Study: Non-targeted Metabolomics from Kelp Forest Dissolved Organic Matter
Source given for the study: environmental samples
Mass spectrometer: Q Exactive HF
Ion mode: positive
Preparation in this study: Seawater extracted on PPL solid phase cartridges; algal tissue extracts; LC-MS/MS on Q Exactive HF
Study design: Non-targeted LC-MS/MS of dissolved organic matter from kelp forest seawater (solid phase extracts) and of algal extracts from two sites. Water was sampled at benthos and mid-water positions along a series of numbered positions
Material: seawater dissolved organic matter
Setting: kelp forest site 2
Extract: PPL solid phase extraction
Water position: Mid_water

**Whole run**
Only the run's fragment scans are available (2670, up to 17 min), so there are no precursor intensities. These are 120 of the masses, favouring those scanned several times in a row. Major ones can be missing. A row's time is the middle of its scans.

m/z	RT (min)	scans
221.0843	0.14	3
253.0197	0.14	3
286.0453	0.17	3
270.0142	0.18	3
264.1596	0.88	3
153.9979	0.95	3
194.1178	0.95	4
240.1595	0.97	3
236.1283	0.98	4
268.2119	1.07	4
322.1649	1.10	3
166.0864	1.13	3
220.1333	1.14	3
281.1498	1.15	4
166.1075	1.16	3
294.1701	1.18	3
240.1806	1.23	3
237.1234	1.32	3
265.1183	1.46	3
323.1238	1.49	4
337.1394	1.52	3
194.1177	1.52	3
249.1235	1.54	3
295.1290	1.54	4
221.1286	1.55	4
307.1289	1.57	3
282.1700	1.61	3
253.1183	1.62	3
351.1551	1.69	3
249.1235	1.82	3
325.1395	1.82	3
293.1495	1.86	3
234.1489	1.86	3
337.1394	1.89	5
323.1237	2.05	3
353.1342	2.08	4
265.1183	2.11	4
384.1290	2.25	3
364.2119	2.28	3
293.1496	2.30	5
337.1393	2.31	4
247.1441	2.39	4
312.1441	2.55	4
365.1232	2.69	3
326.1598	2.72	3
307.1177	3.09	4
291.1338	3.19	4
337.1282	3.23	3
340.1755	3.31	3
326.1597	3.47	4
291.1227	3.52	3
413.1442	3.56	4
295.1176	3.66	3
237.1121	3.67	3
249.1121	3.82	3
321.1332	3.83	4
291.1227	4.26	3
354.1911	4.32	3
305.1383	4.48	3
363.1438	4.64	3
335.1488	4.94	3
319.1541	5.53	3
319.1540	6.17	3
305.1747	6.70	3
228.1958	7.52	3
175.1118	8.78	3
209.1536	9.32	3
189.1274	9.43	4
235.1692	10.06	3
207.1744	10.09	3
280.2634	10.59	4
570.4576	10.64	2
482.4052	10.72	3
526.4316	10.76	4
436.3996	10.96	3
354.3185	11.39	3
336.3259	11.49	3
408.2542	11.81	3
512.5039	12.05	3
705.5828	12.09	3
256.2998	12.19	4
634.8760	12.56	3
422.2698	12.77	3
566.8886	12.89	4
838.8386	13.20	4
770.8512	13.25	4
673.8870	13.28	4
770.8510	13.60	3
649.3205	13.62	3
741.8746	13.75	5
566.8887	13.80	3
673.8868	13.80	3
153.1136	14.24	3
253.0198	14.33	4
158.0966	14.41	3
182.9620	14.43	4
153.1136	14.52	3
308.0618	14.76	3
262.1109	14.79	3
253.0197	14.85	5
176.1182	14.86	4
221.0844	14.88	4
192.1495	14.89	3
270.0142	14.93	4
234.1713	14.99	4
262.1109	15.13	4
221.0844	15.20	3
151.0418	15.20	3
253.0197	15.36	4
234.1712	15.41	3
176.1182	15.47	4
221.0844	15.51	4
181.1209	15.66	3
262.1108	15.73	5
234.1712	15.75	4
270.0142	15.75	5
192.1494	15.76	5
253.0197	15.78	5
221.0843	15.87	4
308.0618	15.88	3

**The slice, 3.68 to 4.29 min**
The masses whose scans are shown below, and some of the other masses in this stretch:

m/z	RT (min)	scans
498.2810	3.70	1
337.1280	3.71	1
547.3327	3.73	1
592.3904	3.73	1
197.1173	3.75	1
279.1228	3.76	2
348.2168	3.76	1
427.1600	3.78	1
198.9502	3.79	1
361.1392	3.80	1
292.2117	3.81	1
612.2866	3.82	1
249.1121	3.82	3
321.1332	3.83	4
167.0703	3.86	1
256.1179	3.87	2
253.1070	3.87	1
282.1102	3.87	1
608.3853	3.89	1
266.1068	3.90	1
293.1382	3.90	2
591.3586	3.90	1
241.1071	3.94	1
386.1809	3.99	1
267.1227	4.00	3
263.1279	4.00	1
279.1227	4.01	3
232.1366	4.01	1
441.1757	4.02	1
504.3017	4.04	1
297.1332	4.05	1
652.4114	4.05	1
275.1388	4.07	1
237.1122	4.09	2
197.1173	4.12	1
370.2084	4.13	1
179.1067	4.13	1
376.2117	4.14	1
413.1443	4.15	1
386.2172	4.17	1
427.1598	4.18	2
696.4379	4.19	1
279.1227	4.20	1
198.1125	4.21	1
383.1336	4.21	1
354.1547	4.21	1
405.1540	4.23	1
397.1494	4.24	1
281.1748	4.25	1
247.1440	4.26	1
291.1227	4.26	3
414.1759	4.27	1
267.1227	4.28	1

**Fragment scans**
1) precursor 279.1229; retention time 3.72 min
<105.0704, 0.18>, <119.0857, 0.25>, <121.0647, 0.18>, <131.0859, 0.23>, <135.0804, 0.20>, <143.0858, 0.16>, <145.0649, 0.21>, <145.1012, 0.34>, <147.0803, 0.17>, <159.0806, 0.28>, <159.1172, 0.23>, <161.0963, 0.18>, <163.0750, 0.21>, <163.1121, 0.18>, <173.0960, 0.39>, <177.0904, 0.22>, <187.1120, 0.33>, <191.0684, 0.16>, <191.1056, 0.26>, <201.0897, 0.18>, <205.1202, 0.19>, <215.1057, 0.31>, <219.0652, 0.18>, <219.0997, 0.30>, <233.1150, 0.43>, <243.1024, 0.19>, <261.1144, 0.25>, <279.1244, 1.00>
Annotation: Ion formula C15H19O5+; adduct and structure open.
Annotated peaks: 279.1244: precursor; 243.1024: C15H15O3+ (2 H2O lost); 219.0652: C12H11O4+ (C3H8O lost); 187.1120: C13H15O+ (C2H4O4 lost); 173.0960: C12H13O+; 163.1121: C11H15O+; 163.0750: C10H11O2+; 161.0963: C11H13O+; 159.1172: C12H15+; 159.0806: C11H11O+; 147.0803: C10H11O+; 145.1012: C11H13+; 145.0649: C10H9O+; 143.0858: C11H11+; 135.0804: C9H11O+; 131.0859: C10H11+; 121.0647: C8H9O+; 119.0857: C9H11+; 105.0704: C8H9+

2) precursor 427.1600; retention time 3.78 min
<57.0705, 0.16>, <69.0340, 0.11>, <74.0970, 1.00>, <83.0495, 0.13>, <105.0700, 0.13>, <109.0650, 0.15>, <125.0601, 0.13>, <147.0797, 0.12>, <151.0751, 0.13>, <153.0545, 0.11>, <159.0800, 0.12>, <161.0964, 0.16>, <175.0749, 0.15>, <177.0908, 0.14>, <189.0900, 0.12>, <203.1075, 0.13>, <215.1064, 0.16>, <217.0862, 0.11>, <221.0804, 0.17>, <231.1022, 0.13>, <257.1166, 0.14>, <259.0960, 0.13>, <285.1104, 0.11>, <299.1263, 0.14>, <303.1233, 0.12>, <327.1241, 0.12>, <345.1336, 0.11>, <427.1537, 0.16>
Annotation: Best ion formula, uncertain: C20H27O10+.
Chance of each structure for C20H26O10 [M+H]+: yadanziolide A, CC1=CC(=O)C(O)C2(C)C1CC1OC(=O)C(O)C3(O)C4(CO)OCC13C2C(O)C4O: 0.21; none of these: 0.79
Annotated peaks: 345.1336: C19H21O6+; 327.1241: C19H19O5+; 303.1233: C17H19O5+; 231.1022: C14H15O3+; 217.0862: C13H13O3+; 215.1064: C14H15O2+; 203.1075: C13H15O2+; 177.0908: C11H13O2+; 175.0749: C11H11O2+; 161.0964: C11H13O+; 159.0800: C11H11O+; 153.0545: C8H9O3+; 151.0751: C9H11O2+; 125.0601: C7H9O2+; 109.0650: C7H9O+; 105.0700: C8H9+; 83.0495: C5H7O+; 69.0340: C4H5O+; 57.0705: C4H9+

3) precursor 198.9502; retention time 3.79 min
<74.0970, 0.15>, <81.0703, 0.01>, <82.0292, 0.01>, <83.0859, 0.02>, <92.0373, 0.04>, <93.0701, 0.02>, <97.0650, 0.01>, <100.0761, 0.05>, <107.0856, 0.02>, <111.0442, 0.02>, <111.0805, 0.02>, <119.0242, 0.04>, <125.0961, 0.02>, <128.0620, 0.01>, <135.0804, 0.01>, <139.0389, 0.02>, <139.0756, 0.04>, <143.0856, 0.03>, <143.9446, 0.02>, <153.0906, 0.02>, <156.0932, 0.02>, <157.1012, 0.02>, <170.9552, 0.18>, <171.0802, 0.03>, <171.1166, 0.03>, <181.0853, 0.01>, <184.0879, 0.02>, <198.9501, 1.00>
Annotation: Losses from the precursor: CO to 170.9552. No confident formula. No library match.

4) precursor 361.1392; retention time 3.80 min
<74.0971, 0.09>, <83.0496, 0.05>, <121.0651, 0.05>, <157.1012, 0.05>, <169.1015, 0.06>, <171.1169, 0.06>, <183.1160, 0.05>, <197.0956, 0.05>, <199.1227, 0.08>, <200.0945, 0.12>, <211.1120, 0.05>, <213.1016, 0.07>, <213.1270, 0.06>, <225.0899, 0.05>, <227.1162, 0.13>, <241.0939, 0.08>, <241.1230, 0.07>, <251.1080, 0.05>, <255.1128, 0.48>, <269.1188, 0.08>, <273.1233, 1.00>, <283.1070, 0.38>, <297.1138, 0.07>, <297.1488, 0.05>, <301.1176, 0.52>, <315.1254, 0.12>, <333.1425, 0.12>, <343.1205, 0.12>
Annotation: C18H21N2O6+; most likely C18H20N2O6 as [M+H]+. No structure assigned. This scan alone may not settle the call.
Chance of each structure for C18H20N2O6 [M+H]+: CC1=C(CCC(=O)O)C(=Cc2[nH]c(C=O)c(C)c2CCC(=O)O)NC1=O (in silico): 0.08; Cc1c(-c2[nH]c(C=O)c(CCC(=O)O)c2C)[nH]c(C=O)c1CCC(=O)O (in silico): 0.03; Cc1c(C=O)[nH]c(-c2[nH]c(C=O)c(C)c2CCC(=O)O)c1CCC(=O)O (in silico): 0.03; none of these: 0.86
Annotated peaks: 273.1233: C15H17N2O3+ (C3H4O3 lost); 269.1188: C17H17O3+ (CH4N2O3 lost); 255.1128: C15H15N2O2+; 251.1080: C17H15O2+; 241.1230: C16H17O2+; 227.1162: C11H17NO4+•; 213.1270: C15H17O+; 211.1120: C15H15O+; 200.0945: C12H12N2O+•; 199.1227: C13H15N2+; 171.1169: C13H15+; 169.1015: C13H13+; 157.1012: C12H13+; 121.0651: C8H9O+; 83.0496: C5H7O+; 74.0971: C4H12N+

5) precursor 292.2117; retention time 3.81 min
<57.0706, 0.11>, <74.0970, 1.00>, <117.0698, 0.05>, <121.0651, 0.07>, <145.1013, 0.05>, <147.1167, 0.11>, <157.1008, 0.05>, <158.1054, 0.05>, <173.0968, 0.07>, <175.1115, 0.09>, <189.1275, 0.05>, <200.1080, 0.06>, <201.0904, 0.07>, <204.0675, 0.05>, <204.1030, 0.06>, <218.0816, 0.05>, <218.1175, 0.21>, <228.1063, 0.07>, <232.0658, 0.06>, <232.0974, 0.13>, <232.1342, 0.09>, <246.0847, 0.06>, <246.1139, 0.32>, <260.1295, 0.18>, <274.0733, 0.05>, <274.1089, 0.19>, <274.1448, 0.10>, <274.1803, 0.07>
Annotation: Best ion formula, uncertain: C14H30NO5+. Another ion of the same compound would help confirm this.
Annotated peaks: 189.1275: C13H17O+; 175.1115: C12H15O+; 157.1008: C12H13+; 147.1167: C11H15+; 145.1013: C11H13+; 121.0651: C8H9O+; 117.0698: C9H9+; 74.0970: C4H12N+; 57.0706: C4H9+

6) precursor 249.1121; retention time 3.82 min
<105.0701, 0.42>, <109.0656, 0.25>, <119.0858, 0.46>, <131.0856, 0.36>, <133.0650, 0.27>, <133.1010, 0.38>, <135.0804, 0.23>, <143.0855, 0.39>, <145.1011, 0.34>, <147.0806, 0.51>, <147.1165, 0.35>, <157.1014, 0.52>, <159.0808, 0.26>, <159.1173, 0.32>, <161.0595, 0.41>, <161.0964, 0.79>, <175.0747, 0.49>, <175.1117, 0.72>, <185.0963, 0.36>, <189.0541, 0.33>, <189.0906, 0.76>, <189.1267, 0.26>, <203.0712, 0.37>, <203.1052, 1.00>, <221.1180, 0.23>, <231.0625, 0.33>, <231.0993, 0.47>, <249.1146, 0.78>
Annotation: Losses from the precursor: C2H6O to 203.0712, C2H4O2 to 189.0906, CH2O2 + H2O to 185.0963, C2H2O3 to 175.1117. Low-mass fragments fit 159.1173 C12H15+, 157.1014 C12H13+, 147.0806 C10H11O+, 143.0855 C11H11+, 135.0804 C9H11O+, 131.0856 C10H11+, 119.0858 C9H11+, 105.0701 C8H9+. No confident formula. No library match.

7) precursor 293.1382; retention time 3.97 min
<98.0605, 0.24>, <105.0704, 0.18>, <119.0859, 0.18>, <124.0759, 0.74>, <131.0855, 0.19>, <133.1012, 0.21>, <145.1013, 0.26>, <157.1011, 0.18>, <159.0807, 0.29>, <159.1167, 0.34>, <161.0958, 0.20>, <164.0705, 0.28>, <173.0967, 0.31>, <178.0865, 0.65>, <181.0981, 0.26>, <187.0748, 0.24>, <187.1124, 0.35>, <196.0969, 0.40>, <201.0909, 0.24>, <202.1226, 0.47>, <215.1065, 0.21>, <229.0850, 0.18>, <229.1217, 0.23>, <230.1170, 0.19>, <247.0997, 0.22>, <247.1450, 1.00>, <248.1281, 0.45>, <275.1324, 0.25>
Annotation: Ion formula C16H21O5+; adduct and structure open. This scan alone may not settle the call.

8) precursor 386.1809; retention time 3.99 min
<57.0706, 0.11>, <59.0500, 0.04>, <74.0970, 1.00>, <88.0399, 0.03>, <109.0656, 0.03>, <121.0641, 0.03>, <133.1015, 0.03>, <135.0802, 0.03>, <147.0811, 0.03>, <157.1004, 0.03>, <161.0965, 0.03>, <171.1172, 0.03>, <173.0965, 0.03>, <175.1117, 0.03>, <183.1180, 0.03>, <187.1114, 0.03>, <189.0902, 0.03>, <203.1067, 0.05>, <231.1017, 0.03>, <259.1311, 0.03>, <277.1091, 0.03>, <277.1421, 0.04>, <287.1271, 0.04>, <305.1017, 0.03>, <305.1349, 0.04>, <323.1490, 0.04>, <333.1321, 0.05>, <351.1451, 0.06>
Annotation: Best ion formula, uncertain: C18H28NO8+.
Annotated peaks: 351.1451: C18H23O7+ (H2O + NH3 lost); 323.1490: C17H23O6+ (CH5NO2 lost); 203.1067: C13H15O2+; 74.0970: C4H12N+; 59.0500: C3H7O+; 57.0706: C4H9+

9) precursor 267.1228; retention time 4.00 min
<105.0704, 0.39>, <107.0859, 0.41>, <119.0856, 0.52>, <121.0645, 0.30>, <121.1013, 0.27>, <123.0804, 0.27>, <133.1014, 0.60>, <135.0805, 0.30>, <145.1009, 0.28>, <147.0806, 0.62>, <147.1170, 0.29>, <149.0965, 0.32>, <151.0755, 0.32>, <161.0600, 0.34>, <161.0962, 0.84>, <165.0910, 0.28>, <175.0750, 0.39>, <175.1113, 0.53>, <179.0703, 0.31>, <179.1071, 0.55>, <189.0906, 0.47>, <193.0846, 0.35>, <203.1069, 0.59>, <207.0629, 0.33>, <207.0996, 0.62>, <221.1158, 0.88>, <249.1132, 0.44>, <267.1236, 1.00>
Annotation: C14H19O5+; most likely C14H18O5 as [M+H]+. No structure assigned.
Chance of each structure for C14H18O5 [M+H]+: CC1C(=O)OC2C(=O)C3(CCC(=O)O3)C(C)CCC12: 0.18; none of these: 0.82
Annotated peaks: 267.1236: precursor; 249.1132: C14H17O4+ (H2O lost); 203.1069: C13H15O2+ (CH2O2 + H2O lost); 189.0906: C12H13O2+ (C2H6O3 lost); 179.1071: C11H15O2+ (C3H4O3 lost); 179.0703: C10H11O3+ (C4H8O2 lost); 175.1113: C12H15O+ (C2H4O4 lost); 175.0750: C11H11O2+ (C3H8O3 lost); 165.0910: C10H13O2+; 161.0962: C11H13O+; 161.0600: C10H9O2+; 151.0755: C9H11O2+; 149.0965: C10H13O+; 147.1170: C11H15+; 147.0806: C10H11O+; 145.1009: C11H13+; 135.0805: C9H11O+; 133.1014: C10H13+; 123.0804: C8H11O+; 121.1013: C9H13+; 121.0645: C8H9O+; 119.0856: C9H11+; 107.0859: C8H11+; 105.0704: C8H9+

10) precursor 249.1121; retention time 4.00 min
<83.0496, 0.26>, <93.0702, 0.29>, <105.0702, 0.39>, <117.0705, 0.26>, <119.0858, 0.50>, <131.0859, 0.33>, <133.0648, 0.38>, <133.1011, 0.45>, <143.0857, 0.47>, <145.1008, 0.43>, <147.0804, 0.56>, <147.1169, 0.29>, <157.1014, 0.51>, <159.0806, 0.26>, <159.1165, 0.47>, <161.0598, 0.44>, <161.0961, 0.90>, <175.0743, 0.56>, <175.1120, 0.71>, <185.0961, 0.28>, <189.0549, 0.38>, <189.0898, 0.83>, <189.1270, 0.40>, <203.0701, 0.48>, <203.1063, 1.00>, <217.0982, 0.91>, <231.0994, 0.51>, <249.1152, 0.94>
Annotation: Losses from the precursor: CH2O2 to 203.1063, C2H6O to 203.0701, CH2O2 + H2O to 185.0961, C2H2O3 to 175.1120. Low-mass fragments fit 161.0961 C11H13O+, 159.0806 C11H11O+, 157.1014 C12H13+, 147.1169 C11H15+, 143.0857 C11H11+, 133.0648 C9H9O+, 131.0859 C10H11+, 119.0858 C9H11+, 117.0705 C9H9+, 105.0702 C8H9+, 93.0702 C7H9+, 83.0496 C5H7O+. No confident formula. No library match.

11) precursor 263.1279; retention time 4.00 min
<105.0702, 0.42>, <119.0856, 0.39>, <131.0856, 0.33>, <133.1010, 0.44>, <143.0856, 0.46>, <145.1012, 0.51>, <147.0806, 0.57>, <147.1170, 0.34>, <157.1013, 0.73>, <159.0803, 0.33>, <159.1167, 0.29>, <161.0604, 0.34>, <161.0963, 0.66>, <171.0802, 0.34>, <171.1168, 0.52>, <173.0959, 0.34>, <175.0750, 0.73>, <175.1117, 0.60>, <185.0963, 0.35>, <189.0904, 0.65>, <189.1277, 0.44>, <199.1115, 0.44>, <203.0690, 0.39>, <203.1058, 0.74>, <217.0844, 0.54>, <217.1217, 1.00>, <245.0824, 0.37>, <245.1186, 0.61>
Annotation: Losses from the precursor: H2O to 245.1186, CH2O2 + H2O to 199.1115, C2H2O3 to 189.1277, C5H8O4 to 131.0856. Low-mass fragments fit 171.1168 C13H15+, 161.0963 C11H13O+, 157.1013 C12H13+, 147.1170 C11H15+, 147.0806 C10H11O+, 145.1012 C11H13+, 143.0856 C11H11+, 131.0856 C10H11+, 119.0856 C9H11+, 105.0702 C8H9+. No confident formula. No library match.

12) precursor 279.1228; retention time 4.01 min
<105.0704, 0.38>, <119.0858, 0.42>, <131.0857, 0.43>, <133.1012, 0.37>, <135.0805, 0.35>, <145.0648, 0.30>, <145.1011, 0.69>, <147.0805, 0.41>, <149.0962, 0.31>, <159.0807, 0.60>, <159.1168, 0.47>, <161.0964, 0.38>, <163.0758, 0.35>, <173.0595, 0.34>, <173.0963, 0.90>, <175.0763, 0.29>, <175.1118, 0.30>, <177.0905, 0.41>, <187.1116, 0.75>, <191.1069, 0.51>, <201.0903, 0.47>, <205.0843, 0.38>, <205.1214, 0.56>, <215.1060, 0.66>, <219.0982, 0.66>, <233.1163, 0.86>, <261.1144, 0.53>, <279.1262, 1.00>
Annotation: Losses from the precursor: C5H8O4 to 147.0805. Low-mass fragments fit 173.0963 C12H13O+, 159.1168 C12H15+, 149.0962 C10H13O+, 147.0805 C10H11O+, 145.0648 C10H9O+, 135.0805 C9H11O+, 133.1012 C10H13+, 131.0857 C10H11+, 119.0858 C9H11+, 105.0704 C8H9+. No confident formula. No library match.

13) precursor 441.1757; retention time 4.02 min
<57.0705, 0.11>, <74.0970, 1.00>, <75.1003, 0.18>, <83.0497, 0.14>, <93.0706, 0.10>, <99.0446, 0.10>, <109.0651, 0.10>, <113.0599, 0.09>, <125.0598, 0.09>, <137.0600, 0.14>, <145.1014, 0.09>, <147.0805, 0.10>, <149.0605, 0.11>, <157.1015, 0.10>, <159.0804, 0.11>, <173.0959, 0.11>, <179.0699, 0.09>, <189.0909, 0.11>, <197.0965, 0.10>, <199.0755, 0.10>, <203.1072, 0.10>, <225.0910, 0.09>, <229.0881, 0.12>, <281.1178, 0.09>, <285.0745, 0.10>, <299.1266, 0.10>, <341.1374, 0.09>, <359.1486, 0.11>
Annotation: Low-mass fragments fit 157.1015 C12H13+, 147.0805 C10H11O+, 145.1014 C11H13+, 125.0598 C7H9O2+, 113.0599 C6H9O2+, 109.0651 C7H9O+, 99.0446 C5H7O2+, 93.0706 C7H9+, 83.0497 C5H7O+, 74.0970 C4H12N+. No confident formula. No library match.

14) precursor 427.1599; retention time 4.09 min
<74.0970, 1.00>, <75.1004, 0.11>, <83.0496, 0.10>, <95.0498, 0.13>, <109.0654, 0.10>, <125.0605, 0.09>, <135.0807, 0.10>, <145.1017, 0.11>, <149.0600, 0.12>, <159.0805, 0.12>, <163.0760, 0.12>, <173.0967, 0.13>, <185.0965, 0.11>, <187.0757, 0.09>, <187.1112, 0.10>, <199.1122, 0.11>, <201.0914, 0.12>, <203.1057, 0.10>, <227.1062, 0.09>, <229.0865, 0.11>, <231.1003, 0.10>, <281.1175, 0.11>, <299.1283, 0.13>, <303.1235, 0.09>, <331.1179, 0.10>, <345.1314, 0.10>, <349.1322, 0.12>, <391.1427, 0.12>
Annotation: Best ion formula, uncertain: C20H27O10+. Another ion of the same compound would help confirm this.
Annotated peaks: 331.1179: C18H19O6+; 303.1235: C17H19O5+; 299.1283: C18H19O4+; 281.1175: C18H17O3+; 229.0865: C14H13O3+; 201.0914: C13H13O2+; 199.1122: C14H15O+; 187.0757: C12H11O2+; 185.0965: C13H13O+; 173.0967: C12H13O+; 163.0760: C10H11O2+; 159.0805: C11H11O+; 149.0600: C9H9O2+; 145.1017: C11H13+; 135.0807: C9H11O+; 125.0605: C7H9O2+; 109.0654: C7H9O+; 95.0498: C6H7O+; 83.0496: C5H7O+

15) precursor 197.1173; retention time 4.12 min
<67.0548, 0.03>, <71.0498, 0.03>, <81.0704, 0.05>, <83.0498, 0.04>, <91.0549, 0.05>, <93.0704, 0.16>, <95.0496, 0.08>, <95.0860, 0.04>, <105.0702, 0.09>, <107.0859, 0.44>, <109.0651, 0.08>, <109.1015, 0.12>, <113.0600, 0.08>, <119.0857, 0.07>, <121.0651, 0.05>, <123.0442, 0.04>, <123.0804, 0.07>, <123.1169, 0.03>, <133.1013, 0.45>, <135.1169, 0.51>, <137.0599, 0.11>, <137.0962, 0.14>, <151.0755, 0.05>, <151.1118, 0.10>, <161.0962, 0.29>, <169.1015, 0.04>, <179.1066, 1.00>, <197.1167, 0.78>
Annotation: Level 2: Loliolide | C11H16O3 | [M+H]+ | CC1(C)CC(O)CC2(C)OC(=O)C=C12.
Annotated peaks: 197.1167: precursor; 179.1066: C11H15O2+ (H2O lost); 161.0962: C11H13O+ (2 H2O lost); 151.1118: C10H15O+ (CH2O2 lost); 151.0755: C9H11O2+ (C2H6O lost); 137.0962: C9H13O+ (C2H4O2 lost); 137.0599: C8H9O2+ (C3H8O lost); 135.1169: C10H15+ (CH2O3 lost); 133.1013: C10H13+ (CH2O2 + H2O lost); 123.1169: C9H15+ (C2H2O3 lost); 123.0804: C8H11O+ (C3H6O2 lost); 123.0442: C7H7O2+ (C4H10O lost); 121.0651: C8H9O+ (C3H8O2 lost); 119.0857: C9H11+ (C2H6O3 lost); 113.0600: C6H9O2+ (C5H8O lost); 109.1015: C8H13+ (C3H4O3 lost); 109.0651: C7H9O+ (C4H8O2 lost); 107.0859: C8H11+ (C3H6O3 lost); 105.0702: C8H9+ (C3H8O3 lost); 95.0860: C7H11+; 95.0496: C6H7O+; 93.0704: C7H9+; 91.0549: C7H7+; 83.0498: C5H7O+; 81.0704: C6H9+

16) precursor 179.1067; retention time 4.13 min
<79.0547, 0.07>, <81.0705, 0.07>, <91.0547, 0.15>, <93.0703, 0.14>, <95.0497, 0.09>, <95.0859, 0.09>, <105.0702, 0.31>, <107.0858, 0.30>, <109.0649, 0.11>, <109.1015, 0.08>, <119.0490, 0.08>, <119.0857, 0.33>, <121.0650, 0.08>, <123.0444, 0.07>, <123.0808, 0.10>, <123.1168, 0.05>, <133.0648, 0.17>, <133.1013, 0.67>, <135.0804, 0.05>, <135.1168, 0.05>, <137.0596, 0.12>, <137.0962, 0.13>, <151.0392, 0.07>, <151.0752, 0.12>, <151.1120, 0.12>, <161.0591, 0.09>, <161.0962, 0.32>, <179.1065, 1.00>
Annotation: Elutes with scan 15, and the two masses fit one molecule, C11H16O3, as [M+H]+ there and [M+H-H2O]+ here. The ion is then C11H15O2+.
Annotated peaks: 179.1065: precursor; 161.0962: C11H13O+ (H2O lost); 151.1120: C10H15O+ (CO lost); 151.0752: C9H11O2+ (C2H4 lost); 137.0962: C9H13O+ (C2H2O lost); 137.0596: C8H9O2+ (C3H6 lost); 135.1168: C10H15+ (CO2 lost); 135.0804: C9H11O+ (C2H4O lost); 133.1013: C10H13+ (CH2O2 lost); 133.0648: C9H9O+ (C2H6O lost); 123.1168: C9H15+ (C2O2 lost); 123.0808: C8H11O+ (C3H4O lost); 123.0444: C7H7O2+ (C4H8 lost); 121.0650: C8H9O+ (C3H6O lost); 119.0857: C9H11+ (C2H4O2 lost); 119.0490: C8H7O+ (C3H8O lost); 109.1015: C8H13+ (C3H2O2 lost); 109.0649: C7H9O+ (C4H6O lost); 107.0858: C8H11+ (C3H4O2 lost); 105.0702: C8H9+ (C3H6O2 lost); 95.0859: C7H11+ (C4H4O2 lost); 95.0497: C6H7O+ (C5H8O lost); 93.0703: C7H9+ (C4H6O2 lost); 91.0547: C7H7+ (C4H8O2 lost); 81.0705: C6H9+ (C5H6O2 lost); 79.0547: C6H7+

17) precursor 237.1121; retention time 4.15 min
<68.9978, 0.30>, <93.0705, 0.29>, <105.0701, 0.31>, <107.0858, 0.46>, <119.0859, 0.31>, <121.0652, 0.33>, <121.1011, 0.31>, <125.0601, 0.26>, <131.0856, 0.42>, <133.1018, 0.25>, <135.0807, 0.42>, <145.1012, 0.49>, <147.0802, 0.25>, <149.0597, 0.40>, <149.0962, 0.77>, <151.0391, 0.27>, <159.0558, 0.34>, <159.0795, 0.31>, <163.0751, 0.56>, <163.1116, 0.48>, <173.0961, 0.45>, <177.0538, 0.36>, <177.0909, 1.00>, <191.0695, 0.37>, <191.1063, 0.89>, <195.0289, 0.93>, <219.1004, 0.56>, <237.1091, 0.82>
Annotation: Ion formula C13H17O4+; adduct and structure open.
Annotated peaks: 191.1063: C12H15O2+ (CH2O2 lost); 177.0909: C11H13O2+ (C2H4O2 lost); 173.0961: C12H13O+ (CH2O2 + H2O lost); 163.1116: C11H15O+ (C2H2O3 lost); 163.0751: C10H11O2+ (C3H6O2 lost); 151.0391: C8H7O3+ (C5H10O lost); 149.0962: C10H13O+ (C3H4O3 lost); 149.0597: C9H9O2+ (C4H8O2 lost); 147.0802: C10H11O+ (C3H6O3 lost); 145.1012: C11H13+ (C2H4O4 lost); 135.0807: C9H11O+; 133.1018: C10H13+; 131.0856: C10H11+; 125.0601: C7H9O2+; 121.1011: C9H13+; 121.0652: C8H9O+; 119.0859: C9H11+; 107.0858: C8H11+; 105.0701: C8H9+; 93.0705: C7H9+; 68.9978: C3HO2+

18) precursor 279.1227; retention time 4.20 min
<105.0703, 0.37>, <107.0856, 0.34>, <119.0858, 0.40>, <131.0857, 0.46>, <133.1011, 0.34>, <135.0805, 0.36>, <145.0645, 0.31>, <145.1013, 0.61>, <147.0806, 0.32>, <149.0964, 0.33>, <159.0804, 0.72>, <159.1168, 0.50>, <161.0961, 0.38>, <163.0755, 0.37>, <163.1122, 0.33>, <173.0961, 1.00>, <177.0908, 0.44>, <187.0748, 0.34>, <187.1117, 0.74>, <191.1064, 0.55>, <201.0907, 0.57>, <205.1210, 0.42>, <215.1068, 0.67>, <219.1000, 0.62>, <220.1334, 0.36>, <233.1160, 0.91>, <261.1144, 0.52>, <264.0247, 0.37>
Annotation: Losses from the precursor: CH2O2 + H2O to 215.1068, C5H8O4 to 147.0806. Low-mass fragments fit 173.0961 C12H13O+, 163.1122 C11H15O+, 161.0961 C11H13O+, 159.1168 C12H15+, 149.0964 C10H13O+, 147.0806 C10H11O+, 145.1013 C11H13+, 135.0805 C9H11O+, 133.1011 C10H13+, 131.0857 C10H11+, 119.0858 C9H11+, 107.0856 C8H11+, 105.0703 C8H9+. No confident formula. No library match.

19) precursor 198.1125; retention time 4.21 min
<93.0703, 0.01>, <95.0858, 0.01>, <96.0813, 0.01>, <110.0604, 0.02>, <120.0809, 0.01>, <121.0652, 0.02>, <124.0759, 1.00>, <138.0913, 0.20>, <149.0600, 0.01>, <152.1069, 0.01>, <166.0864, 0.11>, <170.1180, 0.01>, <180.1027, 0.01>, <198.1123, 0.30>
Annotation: C10H16NO3+; most likely C10H15NO3 as [M+H]+. No structure assigned.
Annotated peaks: 198.1123: precursor; 166.0864: C9H12NO2+ (CH4O lost); 138.0913: C8H12NO+ (C2H4O2 lost); 124.0759: C7H10NO+ (C3H6O2 lost)

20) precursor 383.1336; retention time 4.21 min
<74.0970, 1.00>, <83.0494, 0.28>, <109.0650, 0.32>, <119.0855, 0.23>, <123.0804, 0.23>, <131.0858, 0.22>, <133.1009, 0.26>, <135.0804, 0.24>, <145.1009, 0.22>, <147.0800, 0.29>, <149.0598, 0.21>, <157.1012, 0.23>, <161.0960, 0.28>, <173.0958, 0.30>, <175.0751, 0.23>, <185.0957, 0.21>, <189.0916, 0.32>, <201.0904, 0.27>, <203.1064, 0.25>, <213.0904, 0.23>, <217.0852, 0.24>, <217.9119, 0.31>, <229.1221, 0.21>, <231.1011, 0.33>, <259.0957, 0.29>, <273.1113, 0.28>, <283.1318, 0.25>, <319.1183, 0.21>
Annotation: Best ion formula, uncertain: C18H23O9+. This scan alone may not settle the call.
Annotated peaks: 319.1183: C17H19O6+ (CH2O2 + H2O lost); 229.1221: C15H17O2+; 203.1064: C13H15O2+; 189.0916: C12H13O2+; 185.0957: C13H13O+; 175.0751: C11H11O2+; 173.0958: C12H13O+; 161.0960: C11H13O+; 157.1012: C12H13+; 149.0598: C9H9O2+; 147.0800: C10H11O+; 145.1009: C11H13+; 135.0804: C9H11O+; 133.1009: C10H13+; 131.0858: C10H11+; 123.0804: C8H11O+; 119.0855: C9H11+; 109.0650: C7H9O+; 83.0494: C5H7O+

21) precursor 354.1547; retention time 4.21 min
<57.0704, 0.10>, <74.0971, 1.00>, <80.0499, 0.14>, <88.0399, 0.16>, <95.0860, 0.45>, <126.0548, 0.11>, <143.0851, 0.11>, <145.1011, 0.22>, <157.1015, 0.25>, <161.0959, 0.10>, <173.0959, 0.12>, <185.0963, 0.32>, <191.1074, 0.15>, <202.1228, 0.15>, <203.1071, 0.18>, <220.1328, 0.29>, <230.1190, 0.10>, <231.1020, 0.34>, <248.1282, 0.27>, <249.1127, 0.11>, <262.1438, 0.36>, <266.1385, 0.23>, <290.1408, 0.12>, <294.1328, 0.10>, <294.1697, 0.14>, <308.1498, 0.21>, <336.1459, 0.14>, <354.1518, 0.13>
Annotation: Ion formula C17H24NO7+; adduct and structure open.
Annotated peaks: 354.1518: precursor; 336.1459: C17H22NO6+ (H2O lost); 308.1498: C16H22NO5+ (CH2O2 lost); 266.1385: C14H20NO4+ (C3H4O3 lost); 262.1438: C15H20NO3+ (C2H4O4 lost); 249.1127: C14H17O4+; 248.1282: C14H18NO3+; 231.1020: C14H15O3+; 230.1190: C14H16NO2+; 203.1071: C13H15O2+; 202.1228: C13H16NO+; 191.1074: C12H15O2+; 185.0963: C13H13O+; 173.0959: C12H13O+; 161.0959: C11H13O+; 157.1015: C12H13+; 145.1011: C11H13+; 143.0851: C11H11+; 126.0548: C6H8NO2+; 95.0860: C7H11+; 88.0399: C3H6NO2+; 80.0499: C5H6N+; 74.0971: C4H12N+; 57.0704: C4H9+

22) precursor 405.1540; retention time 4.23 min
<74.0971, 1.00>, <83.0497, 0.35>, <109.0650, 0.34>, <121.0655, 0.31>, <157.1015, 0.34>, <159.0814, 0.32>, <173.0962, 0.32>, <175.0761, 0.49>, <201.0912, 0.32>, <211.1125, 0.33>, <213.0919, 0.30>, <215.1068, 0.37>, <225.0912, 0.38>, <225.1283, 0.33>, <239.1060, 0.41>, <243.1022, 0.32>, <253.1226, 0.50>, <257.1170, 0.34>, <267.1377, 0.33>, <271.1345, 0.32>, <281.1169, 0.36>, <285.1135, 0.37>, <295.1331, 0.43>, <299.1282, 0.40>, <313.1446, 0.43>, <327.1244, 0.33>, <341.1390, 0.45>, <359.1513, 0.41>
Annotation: Best ion formula, uncertain: C21H25O8+.
Annotated peaks: 341.1390: C20H21O5+ (CH2O2 + H2O lost); 327.1244: C19H19O5+ (C2H6O3 lost); 313.1446: C19H21O4+ (C2H4O4 lost); 299.1282: C18H19O4+; 295.1331: C19H19O3+; 285.1135: C17H17O4+; 271.1345: C17H19O3+; 257.1170: C16H17O3+; 253.1226: C17H17O2+; 243.1022: C15H15O3+; 225.1283: C16H17O+; 225.0912: C15H13O2+; 215.1068: C14H15O2+; 213.0919: C14H13O2+; 211.1125: C15H15O+; 201.0912: C13H13O2+; 175.0761: C11H11O2+; 173.0962: C12H13O+; 159.0814: C11H11O+; 157.1015: C12H13+; 121.0655: C8H9O+; 109.0650: C7H9O+; 83.0497: C5H7O+

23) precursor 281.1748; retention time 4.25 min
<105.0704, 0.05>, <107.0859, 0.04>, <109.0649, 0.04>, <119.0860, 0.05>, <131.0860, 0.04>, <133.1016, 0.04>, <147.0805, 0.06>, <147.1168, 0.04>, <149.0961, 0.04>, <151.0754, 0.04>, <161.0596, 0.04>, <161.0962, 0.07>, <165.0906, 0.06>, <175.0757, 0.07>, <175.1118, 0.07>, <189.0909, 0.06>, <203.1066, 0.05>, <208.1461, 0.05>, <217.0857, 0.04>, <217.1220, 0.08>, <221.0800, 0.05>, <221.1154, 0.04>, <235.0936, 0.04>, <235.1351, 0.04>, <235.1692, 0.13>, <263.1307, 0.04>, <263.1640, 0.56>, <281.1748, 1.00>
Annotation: C16H25O4+; most likely C16H24O4 as [M+H]+. No structure assigned.
Annotated peaks: 281.1748: precursor; 263.1640: C16H23O3+ (H2O lost); 235.1692: C15H23O2+ (CH2O2 lost); 217.1220: C14H17O2+; 203.1066: C13H15O2+; 175.1118: C12H15O+; 165.0906: C10H13O2+; 161.0962: C11H13O+; 151.0754: C9H11O2+; 149.0961: C10H13O+; 147.1168: C11H15+; 147.0805: C10H11O+; 133.1016: C10H13+; 131.0860: C10H11+; 119.0860: C9H11+; 109.0649: C7H9O+; 107.0859: C8H11+; 105.0704: C8H9+

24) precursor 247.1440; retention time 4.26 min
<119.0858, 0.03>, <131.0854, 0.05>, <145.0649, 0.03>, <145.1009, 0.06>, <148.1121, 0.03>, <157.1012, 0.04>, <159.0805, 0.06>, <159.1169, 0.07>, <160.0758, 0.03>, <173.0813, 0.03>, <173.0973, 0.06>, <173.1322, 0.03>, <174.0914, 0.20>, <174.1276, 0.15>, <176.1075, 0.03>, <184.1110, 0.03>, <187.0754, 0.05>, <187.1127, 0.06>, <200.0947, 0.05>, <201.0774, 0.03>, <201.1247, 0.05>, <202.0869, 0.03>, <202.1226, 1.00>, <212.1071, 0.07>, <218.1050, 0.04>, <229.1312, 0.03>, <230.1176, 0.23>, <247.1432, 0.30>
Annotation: Ion formula C14H19N2O2+; adduct and structure open.
Annotated peaks: 247.1432: precursor; 230.1176: C14H16NO2+ (NH3 lost); 212.1071: C14H14NO+ (H2O + NH3 lost); 202.1226: C13H16NO+ (CH3NO lost); 187.1127: C13H15O+ (CH4N2O lost); 187.0754: C12H11O2+ (C2H8N2 lost); 174.1276: C12H16N+ (C2H3NO2 lost); 174.0914: C11H12NO+ (C3H7NO lost); 173.0973: C12H13O+ (C2H6N2O lost); 159.1169: C12H15+ (C2H4N2O2 lost); 159.0805: C11H11O+ (C3H8N2O lost); 145.1009: C11H13+; 131.0854: C10H11+

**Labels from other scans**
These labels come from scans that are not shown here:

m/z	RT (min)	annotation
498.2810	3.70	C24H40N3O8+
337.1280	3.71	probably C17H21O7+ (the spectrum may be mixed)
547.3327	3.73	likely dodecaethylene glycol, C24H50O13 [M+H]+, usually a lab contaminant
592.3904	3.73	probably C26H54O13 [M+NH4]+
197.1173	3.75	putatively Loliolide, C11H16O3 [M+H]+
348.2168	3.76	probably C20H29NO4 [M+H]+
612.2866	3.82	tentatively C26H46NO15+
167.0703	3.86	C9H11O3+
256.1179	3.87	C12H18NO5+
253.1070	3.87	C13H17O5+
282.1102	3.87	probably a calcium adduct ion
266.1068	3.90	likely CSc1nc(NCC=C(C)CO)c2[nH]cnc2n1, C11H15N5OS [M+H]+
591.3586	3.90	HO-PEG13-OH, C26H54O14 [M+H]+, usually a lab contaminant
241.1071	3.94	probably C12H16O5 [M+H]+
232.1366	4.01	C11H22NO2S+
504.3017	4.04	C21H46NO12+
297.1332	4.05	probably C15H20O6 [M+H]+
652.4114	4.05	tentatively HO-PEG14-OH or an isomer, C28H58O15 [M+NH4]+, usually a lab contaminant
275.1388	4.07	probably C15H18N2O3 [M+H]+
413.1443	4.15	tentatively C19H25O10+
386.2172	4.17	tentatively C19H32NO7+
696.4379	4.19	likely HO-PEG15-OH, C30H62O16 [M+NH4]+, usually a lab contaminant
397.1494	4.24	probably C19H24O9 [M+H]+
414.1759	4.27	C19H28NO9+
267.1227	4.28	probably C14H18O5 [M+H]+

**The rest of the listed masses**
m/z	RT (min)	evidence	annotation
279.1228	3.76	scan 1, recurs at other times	C15H19O5+ (perhaps background, or a peak's tail)
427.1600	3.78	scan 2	tentatively C20H27O10+
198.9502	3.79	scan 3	not assigned
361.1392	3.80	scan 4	probably C18H20N2O6 [M+H]+
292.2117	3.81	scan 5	tentatively C14H30NO5+
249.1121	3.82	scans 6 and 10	not assigned
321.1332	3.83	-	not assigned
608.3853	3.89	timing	probably [M+NH4]+ of the molecule that gives 591.3586 (HO-PEG13-OH), usually a lab contaminant
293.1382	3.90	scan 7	probably C16H21O5+
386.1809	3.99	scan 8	tentatively C18H28NO8+
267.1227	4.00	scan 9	probably C14H18O5 [M+H]+
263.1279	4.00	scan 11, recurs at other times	not assigned (perhaps background, or a peak's tail)
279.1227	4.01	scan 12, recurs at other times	not assigned (perhaps background, or a peak's tail)
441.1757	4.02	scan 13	not assigned
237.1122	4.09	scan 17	C13H17O4+
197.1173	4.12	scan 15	putatively Loliolide, C11H16O3 [M+H]+
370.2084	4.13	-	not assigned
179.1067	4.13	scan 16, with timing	probably [M+H-H2O]+ of the molecule that gives 197.1173 (putatively Loliolide)
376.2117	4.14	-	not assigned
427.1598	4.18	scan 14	tentatively C20H27O10+
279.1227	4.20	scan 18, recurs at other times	not assigned (perhaps background, or a peak's tail)
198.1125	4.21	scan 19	probably C10H15NO3 [M+H]+
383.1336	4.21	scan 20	tentatively C18H23O9+
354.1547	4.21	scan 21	C17H24NO7+
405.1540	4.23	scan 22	tentatively C21H25O8+
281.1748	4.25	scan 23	probably C16H24O4 [M+H]+
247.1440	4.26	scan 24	C14H19N2O2+
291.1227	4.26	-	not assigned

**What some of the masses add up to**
- At 3.90 min, 2 masses probably come from one molecule, HO-PEG13-OH (C26H54O14), usually a lab contaminant: 591.3586 [M+H]+ and 608.3853 [M+NH4]+.
- At 4.12 min, 2 masses probably come from one molecule, putatively Loliolide (C11H16O3): 197.1173 [M+H]+ and 179.1067 [M+H-H2O]+.